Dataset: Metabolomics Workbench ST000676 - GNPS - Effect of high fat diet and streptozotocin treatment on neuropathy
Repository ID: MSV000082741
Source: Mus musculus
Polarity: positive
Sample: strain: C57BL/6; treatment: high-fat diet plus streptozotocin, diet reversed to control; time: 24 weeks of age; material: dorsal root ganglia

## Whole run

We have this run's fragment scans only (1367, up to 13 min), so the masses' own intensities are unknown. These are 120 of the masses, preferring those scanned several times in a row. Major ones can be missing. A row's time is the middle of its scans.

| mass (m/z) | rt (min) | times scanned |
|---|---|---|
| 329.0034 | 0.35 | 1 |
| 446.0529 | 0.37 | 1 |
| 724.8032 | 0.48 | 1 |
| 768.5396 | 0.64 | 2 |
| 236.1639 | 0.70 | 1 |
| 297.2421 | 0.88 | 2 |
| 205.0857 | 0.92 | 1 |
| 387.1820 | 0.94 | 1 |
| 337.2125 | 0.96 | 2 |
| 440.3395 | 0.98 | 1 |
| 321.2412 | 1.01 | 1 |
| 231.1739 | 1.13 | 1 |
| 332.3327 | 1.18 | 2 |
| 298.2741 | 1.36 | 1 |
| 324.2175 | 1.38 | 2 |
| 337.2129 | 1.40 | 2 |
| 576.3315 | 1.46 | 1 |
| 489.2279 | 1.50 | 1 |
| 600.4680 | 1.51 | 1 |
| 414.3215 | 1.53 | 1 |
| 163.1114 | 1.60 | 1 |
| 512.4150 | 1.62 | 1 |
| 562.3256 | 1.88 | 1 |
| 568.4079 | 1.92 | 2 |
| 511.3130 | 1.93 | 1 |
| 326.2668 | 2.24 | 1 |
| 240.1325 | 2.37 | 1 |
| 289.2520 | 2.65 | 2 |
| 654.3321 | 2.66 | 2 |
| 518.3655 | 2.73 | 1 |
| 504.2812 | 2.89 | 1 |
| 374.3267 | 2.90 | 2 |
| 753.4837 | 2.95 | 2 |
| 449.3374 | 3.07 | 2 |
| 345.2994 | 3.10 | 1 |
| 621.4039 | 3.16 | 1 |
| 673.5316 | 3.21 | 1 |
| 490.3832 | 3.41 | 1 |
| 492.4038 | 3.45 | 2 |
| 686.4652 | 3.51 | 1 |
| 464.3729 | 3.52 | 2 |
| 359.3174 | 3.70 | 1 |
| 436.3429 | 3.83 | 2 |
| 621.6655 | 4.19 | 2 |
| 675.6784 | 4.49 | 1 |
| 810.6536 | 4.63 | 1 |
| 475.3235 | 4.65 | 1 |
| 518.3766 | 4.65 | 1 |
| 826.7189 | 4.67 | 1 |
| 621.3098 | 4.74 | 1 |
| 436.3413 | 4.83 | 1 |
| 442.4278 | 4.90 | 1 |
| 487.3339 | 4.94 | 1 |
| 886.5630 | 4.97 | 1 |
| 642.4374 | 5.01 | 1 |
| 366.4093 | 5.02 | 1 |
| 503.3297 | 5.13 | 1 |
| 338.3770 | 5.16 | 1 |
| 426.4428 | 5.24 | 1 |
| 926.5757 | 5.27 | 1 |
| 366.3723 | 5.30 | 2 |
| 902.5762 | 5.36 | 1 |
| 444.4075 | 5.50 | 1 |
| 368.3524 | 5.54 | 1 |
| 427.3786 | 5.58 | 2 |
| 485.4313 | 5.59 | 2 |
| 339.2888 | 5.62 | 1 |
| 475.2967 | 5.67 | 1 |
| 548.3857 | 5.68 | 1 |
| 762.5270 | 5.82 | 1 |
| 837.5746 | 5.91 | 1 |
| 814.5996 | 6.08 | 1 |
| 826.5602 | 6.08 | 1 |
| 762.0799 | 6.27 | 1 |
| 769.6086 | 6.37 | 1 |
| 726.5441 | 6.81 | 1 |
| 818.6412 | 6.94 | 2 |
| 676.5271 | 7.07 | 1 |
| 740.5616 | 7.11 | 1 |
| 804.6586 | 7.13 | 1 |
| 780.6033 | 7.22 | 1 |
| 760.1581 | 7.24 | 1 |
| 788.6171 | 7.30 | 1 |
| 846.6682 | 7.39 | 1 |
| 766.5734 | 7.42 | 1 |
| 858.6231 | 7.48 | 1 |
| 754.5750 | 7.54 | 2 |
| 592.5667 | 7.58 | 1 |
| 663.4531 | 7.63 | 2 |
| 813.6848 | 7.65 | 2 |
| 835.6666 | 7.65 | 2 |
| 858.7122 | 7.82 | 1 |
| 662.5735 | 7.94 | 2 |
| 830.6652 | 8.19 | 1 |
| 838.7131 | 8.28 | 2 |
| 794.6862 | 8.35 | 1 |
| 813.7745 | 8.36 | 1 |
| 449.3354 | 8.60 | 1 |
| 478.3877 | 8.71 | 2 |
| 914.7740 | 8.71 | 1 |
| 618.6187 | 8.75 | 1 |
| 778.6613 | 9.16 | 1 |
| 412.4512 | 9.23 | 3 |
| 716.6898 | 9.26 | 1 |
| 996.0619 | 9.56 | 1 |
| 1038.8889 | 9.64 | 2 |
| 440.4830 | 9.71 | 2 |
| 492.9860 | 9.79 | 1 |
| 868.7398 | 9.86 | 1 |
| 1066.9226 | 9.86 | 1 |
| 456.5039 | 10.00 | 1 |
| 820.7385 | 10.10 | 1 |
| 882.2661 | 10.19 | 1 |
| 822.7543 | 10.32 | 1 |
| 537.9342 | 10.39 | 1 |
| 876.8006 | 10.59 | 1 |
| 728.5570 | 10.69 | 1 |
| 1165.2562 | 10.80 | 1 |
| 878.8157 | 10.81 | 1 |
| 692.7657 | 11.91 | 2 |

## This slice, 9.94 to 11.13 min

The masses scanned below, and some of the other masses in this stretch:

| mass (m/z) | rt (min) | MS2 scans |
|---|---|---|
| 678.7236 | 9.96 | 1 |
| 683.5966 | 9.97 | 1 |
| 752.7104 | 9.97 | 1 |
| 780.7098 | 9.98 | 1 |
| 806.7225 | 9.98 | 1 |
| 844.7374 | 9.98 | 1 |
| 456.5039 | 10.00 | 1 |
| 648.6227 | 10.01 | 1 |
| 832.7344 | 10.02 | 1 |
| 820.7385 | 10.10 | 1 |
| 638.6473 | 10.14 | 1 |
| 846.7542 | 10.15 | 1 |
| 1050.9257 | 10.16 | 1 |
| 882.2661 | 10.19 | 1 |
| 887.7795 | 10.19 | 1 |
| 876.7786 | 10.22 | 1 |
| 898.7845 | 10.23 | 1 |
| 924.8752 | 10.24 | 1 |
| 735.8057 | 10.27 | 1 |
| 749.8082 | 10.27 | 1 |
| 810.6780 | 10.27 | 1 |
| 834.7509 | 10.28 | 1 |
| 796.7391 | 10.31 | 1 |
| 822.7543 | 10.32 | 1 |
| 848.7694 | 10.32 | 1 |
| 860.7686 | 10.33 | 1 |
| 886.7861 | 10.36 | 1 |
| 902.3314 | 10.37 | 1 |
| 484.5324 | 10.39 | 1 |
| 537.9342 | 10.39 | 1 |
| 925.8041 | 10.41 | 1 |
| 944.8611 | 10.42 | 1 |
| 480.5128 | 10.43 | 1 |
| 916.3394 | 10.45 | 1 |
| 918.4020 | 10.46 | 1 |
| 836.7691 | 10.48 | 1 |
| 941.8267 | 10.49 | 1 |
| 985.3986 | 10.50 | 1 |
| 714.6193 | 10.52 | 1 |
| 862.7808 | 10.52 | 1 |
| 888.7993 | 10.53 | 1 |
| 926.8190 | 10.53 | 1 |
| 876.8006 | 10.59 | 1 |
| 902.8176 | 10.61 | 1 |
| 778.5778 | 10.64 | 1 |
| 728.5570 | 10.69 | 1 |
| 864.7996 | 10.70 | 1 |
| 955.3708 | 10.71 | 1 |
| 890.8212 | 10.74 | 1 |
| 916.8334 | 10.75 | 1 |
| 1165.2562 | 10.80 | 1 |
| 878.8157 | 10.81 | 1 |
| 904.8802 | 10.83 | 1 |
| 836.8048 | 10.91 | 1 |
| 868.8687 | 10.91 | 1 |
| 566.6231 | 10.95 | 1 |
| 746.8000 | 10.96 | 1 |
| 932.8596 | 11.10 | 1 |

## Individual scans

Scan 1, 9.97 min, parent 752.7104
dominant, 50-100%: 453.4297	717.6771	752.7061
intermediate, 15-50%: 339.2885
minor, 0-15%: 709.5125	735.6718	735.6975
DG 18:1_26:0, C47H90O5, [M+NH4]+; diacylglycerol by its class-specific fragments.
Peaks:
m/z 752.7061 precursor
m/z 717.6771 C47H89O4+
m/z 453.4297 C29H57O3+
m/z 339.2885 C21H39O3+

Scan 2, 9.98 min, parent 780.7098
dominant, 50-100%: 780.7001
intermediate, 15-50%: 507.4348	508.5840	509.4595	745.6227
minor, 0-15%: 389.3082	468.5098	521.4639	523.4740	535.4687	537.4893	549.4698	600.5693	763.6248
The ion is C48H94NO6+. (p = 0.94). Class: Glycerolipids.
Peaks:
m/z 780.7001 precursor
m/z 537.4893 C34H65O4+
m/z 535.4687 C34H63O4+
m/z 523.4740 C33H63O4+
m/z 509.4595 C32H61O4+
m/z 508.5840 C35H74N+
m/z 468.5098 C31H66NO+

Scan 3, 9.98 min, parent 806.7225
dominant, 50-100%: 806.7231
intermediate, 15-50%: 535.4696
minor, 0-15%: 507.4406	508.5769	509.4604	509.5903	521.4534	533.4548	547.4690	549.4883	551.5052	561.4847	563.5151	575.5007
Lipid: TG 47:2 (C50H92O6, [M+NH4]+). Only the total of carbons and double bonds is known.
Peaks:
m/z 806.7231 precursor
m/z 575.5007 C37H67O4+
m/z 561.4847 C36H65O4+
m/z 551.5052 C35H67O4+
m/z 549.4883 C35H65O4+
m/z 547.4690 C35H63O4+
m/z 535.4696 C34H63O4+
m/z 533.4548 C34H61O4+
m/z 521.4534 C33H61O4+
m/z 508.5769 C35H74N+
m/z 507.4406 C32H59O4+

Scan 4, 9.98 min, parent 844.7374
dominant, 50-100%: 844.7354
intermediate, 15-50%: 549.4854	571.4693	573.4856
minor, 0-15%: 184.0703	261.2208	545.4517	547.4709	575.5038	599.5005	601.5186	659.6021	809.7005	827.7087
triacylglycerol; TG 50:4; C53H94O6; [M+NH4]+. Only the total of carbons and double bonds is known.
Peaks:
m/z 844.7354 precursor
m/z 827.7087 C53H95O6+
m/z 809.7005 C53H93O5+
m/z 601.5186 C39H69O4+
m/z 599.5005 C39H67O4+
m/z 575.5038 C37H67O4+
m/z 573.4856 C37H65O4+
m/z 571.4693 C37H63O4+
m/z 549.4854 C35H65O4+
m/z 547.4709 C35H63O4+
m/z 545.4517 C35H61O4+
m/z 261.2208 C18H29O+

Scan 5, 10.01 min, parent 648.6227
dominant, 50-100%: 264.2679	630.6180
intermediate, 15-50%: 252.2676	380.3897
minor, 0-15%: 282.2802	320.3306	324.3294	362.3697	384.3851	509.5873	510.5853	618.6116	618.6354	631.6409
Likely formula C42H81NO3 ([M+H]+, ion C42H82NO3+). (p = 0.96). Class: Sphingolipids.
Peaks:
m/z 630.6180 C42H80NO2+
m/z 384.3851 C24H50NO2+
m/z 380.3897 C25H50NO+
m/z 320.3306 C22H42N+
m/z 282.2802 C18H36NO+
m/z 264.2679 C18H34N+
m/z 252.2676 C17H34N+

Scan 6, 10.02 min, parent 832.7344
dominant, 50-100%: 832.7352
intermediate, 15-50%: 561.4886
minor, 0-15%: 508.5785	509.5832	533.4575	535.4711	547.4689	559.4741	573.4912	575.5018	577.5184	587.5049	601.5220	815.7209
The ion is C52H98NO6+. (p = 1.00). Class: Glycerolipids.
Peaks:
m/z 832.7352 precursor
m/z 601.5220 C39H69O4+
m/z 587.5049 C38H67O4+
m/z 577.5184 C37H69O4+
m/z 575.5018 C37H67O4+
m/z 573.4912 C37H65O4+
m/z 561.4886 C36H65O4+
m/z 559.4741 C36H63O4+
m/z 547.4689 C35H63O4+
m/z 535.4711 C34H63O4+
m/z 533.4575 C34H61O4+
m/z 508.5785 C35H74N+

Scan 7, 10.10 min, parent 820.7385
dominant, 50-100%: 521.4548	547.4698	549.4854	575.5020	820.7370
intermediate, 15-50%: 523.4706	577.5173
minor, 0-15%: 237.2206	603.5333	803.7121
[M+NH4]+ of TG 48:2, C51H94O6 (rule-based lipid annotation).
Peaks:
m/z 820.7370 precursor
m/z 803.7121 C51H95O6+
m/z 603.5333 C39H71O4+
m/z 577.5173 C37H69O4+
m/z 575.5020 C37H67O4+
m/z 549.4854 C35H65O4+
m/z 547.4698 C35H63O4+
m/z 523.4706 C33H63O4+
m/z 521.4548 C33H61O4+

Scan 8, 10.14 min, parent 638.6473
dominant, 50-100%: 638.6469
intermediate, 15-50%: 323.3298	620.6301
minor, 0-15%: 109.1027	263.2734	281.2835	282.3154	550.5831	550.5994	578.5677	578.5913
Likely formula C41H83NO3 ([M+H]+, ion C41H84NO3+). (p = 0.96).
Peaks:
m/z 638.6469 precursor
m/z 620.6301 C41H82NO2+
m/z 323.3298 C22H43O+
m/z 282.3154 C19H40N+
m/z 281.2835 C19H37O+
m/z 263.2734 C19H35+

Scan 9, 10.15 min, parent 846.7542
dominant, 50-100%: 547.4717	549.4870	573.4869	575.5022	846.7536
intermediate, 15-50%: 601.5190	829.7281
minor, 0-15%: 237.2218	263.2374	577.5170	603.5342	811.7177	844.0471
Lipid: TG 50:3 (C53H96O6, [M+NH4]+).
Peaks:
m/z 846.7536 precursor
m/z 829.7281 C53H97O6+
m/z 811.7177 C53H95O5+
m/z 603.5342 C39H71O4+
m/z 601.5190 C39H69O4+
m/z 575.5022 C37H67O4+
m/z 573.4869 C37H65O4+
m/z 549.4870 C35H65O4+
m/z 547.4717 C35H63O4+
m/z 263.2374 C18H31O+

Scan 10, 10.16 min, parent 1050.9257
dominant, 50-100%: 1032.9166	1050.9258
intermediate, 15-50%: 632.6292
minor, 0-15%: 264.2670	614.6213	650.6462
Likely formula C64H123NO9 ([M+H]+, ion C64H124NO9+). (p = 0.94). Class: Sphingolipids.
Peaks:
m/z 1050.9258 precursor
m/z 1032.9166 C64H122NO8+
m/z 650.6462 C42H84NO3+
m/z 632.6292 C42H82NO2+
m/z 614.6213 C42H80NO+
m/z 264.2670 C18H34N+
Structure candidates for C64H123NO9 [M+H]+, most likely first:
CCCCCCCCCCCCCC=CC(O)C(COC1OC(CO)C(O)C(O)C1OC(=O)CCCCCCCCCCCCCCC)NC(=O)CCCCCCCCCCCCCCCCCCCCCCC (in silico), p=17%
CCCCCCCCCCCCCC=CC(O)C(COC1OC(COC(=O)CCCCCCCCCCCCCCC)C(O)C(O)C1O)NC(=O)CCCCCCCCCCCCCCCCCCCCCCC (in silico), p=7%
not listed, p=76%

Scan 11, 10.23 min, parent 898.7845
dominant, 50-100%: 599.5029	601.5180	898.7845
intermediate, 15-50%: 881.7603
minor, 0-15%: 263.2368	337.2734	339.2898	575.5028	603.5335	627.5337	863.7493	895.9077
triacylglycerol; TG 54:5; C57H100O6; [M+NH4]+. Only the total of carbons and double bonds is known.
Peaks:
m/z 898.7845 precursor
m/z 881.7603 C57H101O6+
m/z 863.7493 C57H99O5+
m/z 627.5337 C41H71O4+
m/z 603.5335 C39H71O4+
m/z 601.5180 C39H69O4+
m/z 599.5029 C39H67O4+
m/z 263.2368 C18H31O+

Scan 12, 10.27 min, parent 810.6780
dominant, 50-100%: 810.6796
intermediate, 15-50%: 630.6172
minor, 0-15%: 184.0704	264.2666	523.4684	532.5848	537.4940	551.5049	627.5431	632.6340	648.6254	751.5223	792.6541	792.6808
The fragments point to hexosylceramide: HexCer 18:1;O2/24:1, C48H91NO8, [M+H]+.
Peaks:
m/z 810.6796 precursor
m/z 648.6254 C42H82NO3+
m/z 632.6340 C42H82NO2+
m/z 630.6172 C42H80NO2+
m/z 551.5049 C35H67O4+
m/z 532.5848 C37H74N+
m/z 523.4684 C33H63O4+
m/z 264.2666 C18H34N+

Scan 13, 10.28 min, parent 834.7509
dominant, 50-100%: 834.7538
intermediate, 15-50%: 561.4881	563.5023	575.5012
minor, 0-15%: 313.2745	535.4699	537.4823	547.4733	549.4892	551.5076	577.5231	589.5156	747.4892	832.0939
[M+NH4]+ of TG 49:2, C52H96O6 (rule-based lipid annotation). Sum composition; the individual chains are not resolved.
Peaks:
m/z 834.7538 precursor
m/z 589.5156 C38H69O4+
m/z 577.5231 C37H69O4+
m/z 575.5012 C37H67O4+
m/z 563.5023 C36H67O4+
m/z 561.4881 C36H65O4+
m/z 549.4892 C35H65O4+
m/z 547.4733 C35H63O4+
m/z 537.4823 C34H65O4+
m/z 535.4699 C34H63O4+
m/z 313.2745 C19H37O3+

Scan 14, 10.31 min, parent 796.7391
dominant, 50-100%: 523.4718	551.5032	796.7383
[M+NH4]+ of TG 46:0, C49H94O6 (rule-based lipid annotation). Only the total of carbons and double bonds is known.
Peaks:
m/z 796.7383 precursor
m/z 551.5032 C35H67O4+
m/z 523.4718 C33H63O4+

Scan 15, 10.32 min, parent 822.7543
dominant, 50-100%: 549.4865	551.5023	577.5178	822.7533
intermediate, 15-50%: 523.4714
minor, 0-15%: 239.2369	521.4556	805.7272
Lipid: TG 48:1 (C51H96O6, [M+NH4]+). Only the total of carbons and double bonds is known.
Peaks:
m/z 822.7533 precursor
m/z 805.7272 C51H97O6+
m/z 577.5178 C37H69O4+
m/z 551.5023 C35H67O4+
m/z 549.4865 C35H65O4+
m/z 523.4714 C33H63O4+
m/z 521.4556 C33H61O4+

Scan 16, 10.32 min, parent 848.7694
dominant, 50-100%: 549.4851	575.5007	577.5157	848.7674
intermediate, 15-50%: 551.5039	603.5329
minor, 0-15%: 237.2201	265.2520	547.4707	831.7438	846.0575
[M+NH4]+ of TG 50:2, C53H98O6 (rule-based lipid annotation). Only the total of carbons and double bonds is known.
Peaks:
m/z 848.7674 precursor
m/z 831.7438 C53H99O6+
m/z 603.5329 C39H71O4+
m/z 577.5157 C37H69O4+
m/z 575.5007 C37H67O4+
m/z 551.5039 C35H67O4+
m/z 549.4851 C35H65O4+
m/z 547.4707 C35H63O4+
m/z 265.2520 C18H33O+

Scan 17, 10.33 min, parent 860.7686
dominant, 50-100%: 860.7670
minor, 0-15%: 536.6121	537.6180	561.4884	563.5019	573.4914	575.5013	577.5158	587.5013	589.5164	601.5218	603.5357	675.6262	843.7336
The ion is C54H102NO6+. (p = 1.00). Class: Glycerolipids.
Peaks:
m/z 860.7670 precursor
m/z 675.6262 C44H83O4+
m/z 603.5357 C39H71O4+
m/z 601.5218 C39H69O4+
m/z 589.5164 C38H69O4+
m/z 587.5013 C38H67O4+
m/z 577.5158 C37H69O4+
m/z 575.5013 C37H67O4+
m/z 573.4914 C37H65O4+
m/z 563.5019 C36H67O4+
m/z 561.4884 C36H65O4+
m/z 536.6121 C37H78N+

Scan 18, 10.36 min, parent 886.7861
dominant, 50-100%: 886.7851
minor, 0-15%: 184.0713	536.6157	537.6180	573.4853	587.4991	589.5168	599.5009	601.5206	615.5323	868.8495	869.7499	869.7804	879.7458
The ion is C56H104NO6+. (p = 0.97). Class: Glycerolipids.
Peaks:
m/z 886.7851 precursor
m/z 615.5323 C40H71O4+
m/z 601.5206 C39H69O4+
m/z 599.5009 C39H67O4+
m/z 589.5168 C38H69O4+
m/z 587.4991 C38H67O4+
m/z 573.4853 C37H65O4+
m/z 536.6157 C37H78N+

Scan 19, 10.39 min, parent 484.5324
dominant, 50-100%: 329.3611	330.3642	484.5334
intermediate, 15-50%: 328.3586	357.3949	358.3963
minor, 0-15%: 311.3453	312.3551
Tentative composition C32H68NO+. The selected precursor is its M+2 isotope peak.

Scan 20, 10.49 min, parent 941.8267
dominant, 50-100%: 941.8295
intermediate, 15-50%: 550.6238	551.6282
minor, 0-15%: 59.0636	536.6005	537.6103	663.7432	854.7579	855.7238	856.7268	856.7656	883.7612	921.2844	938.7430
Tentative composition C59H109N2O6+. This ion alone may not settle the call.

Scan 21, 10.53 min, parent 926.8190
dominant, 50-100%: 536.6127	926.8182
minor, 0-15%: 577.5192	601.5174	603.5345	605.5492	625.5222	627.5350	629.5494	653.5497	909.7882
The ion is C59H108NO6+. (p = 1.00). Class: Glycerolipids.
Peaks:
m/z 926.8182 precursor
m/z 909.7882 C59H105O6+
m/z 653.5497 C43H73O4+
m/z 629.5494 C41H73O4+
m/z 627.5350 C41H71O4+
m/z 605.5492 C39H73O4+
m/z 603.5345 C39H71O4+
m/z 577.5192 C37H69O4+
m/z 536.6127 C37H78N+

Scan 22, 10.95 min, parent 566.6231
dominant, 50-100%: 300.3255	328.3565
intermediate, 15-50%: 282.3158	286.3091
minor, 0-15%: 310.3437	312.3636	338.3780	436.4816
Tentative composition C38H80NO+. (p = 0.80).
Peaks:
m/z 338.3780 C23H48N+
m/z 328.3565 C21H46NO+
m/z 312.3636 C21H46N+
m/z 310.3437 C21H44N+
m/z 300.3255 C19H42NO+
m/z 286.3091 C18H40NO+
m/z 282.3158 C19H40N+

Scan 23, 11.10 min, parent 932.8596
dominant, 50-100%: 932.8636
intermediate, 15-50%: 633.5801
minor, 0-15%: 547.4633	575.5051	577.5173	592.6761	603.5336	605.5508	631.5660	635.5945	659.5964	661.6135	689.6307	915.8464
The ion is C59H114NO6+. (p = 1.00). Class: Glycerolipids.
Peaks:
m/z 932.8636 precursor
m/z 661.6135 C43H81O4+
m/z 659.5964 C43H79O4+
m/z 635.5945 C41H79O4+
m/z 633.5801 C41H77O4+
m/z 631.5660 C41H75O4+
m/z 605.5508 C39H73O4+
m/z 603.5336 C39H71O4+
m/z 592.6761 C41H86N+
m/z 577.5173 C37H69O4+
m/z 575.5051 C37H67O4+

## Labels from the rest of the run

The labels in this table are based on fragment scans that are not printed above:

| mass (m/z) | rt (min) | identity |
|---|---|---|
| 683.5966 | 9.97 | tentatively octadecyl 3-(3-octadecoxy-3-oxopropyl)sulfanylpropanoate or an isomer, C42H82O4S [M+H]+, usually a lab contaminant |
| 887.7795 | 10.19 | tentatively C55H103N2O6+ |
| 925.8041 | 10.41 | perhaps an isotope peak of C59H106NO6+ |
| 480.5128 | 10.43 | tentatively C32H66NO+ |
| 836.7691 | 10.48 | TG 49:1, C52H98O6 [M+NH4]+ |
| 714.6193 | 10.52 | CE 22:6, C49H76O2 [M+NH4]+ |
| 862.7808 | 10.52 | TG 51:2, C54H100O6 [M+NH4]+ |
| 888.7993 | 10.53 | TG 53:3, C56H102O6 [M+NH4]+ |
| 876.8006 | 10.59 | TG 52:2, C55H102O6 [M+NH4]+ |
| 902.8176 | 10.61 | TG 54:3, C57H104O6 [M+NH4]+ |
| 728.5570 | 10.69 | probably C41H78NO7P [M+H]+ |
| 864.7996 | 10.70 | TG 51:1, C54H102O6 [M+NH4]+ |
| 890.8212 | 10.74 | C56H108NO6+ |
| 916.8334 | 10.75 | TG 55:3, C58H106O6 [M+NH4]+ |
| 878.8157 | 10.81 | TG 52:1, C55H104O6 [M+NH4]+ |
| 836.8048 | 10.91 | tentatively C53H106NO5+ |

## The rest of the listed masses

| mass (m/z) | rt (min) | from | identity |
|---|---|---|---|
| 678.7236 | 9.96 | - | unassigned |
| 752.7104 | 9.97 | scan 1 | DG 18:1_26:0, C47H90O5 [M+NH4]+ |
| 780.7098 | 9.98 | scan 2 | C48H94NO6+ |
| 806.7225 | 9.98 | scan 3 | TG 47:2, C50H92O6 [M+NH4]+ |
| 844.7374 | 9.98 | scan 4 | TG 50:4, C53H94O6 [M+NH4]+ |
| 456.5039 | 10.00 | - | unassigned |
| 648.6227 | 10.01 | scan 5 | probably C42H81NO3 [M+H]+ |
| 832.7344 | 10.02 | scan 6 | C52H98NO6+ |
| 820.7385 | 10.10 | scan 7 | TG 48:2, C51H94O6 [M+NH4]+ |
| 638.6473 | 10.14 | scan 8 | probably C41H83NO3 [M+H]+ |
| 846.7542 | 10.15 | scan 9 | TG 50:3, C53H96O6 [M+NH4]+ |
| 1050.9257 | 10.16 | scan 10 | probably C64H123NO9 [M+H]+ |
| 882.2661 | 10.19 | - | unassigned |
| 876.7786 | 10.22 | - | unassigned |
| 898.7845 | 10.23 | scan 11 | TG 54:5, C57H100O6 [M+NH4]+ |
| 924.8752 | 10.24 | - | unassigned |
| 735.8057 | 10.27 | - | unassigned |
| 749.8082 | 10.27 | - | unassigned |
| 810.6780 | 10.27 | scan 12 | HexCer 18:1;O2/24:1, C48H91NO8 [M+H]+ |
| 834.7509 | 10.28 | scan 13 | TG 49:2, C52H96O6 [M+NH4]+ |
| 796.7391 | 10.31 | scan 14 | TG 46:0, C49H94O6 [M+NH4]+ |
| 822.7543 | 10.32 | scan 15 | TG 48:1, C51H96O6 [M+NH4]+ |
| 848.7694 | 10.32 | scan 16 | TG 50:2, C53H98O6 [M+NH4]+ |
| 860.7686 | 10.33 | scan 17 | C54H102NO6+ |
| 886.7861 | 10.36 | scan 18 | C56H104NO6+ |
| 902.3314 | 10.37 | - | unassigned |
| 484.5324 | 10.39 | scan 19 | perhaps an isotope peak of C32H68NO+ |
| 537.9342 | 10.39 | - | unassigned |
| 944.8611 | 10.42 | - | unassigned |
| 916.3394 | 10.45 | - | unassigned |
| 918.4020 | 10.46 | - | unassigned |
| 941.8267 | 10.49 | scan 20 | tentatively C59H109N2O6+ |
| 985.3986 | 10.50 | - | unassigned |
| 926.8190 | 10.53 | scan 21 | C59H108NO6+ |
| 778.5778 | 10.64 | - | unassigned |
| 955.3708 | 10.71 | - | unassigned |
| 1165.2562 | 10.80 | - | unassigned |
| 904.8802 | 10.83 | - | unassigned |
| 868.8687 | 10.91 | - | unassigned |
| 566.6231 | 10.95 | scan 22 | tentatively C38H80NO+ |
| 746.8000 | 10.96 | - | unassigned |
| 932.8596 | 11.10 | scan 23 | C59H114NO6+ |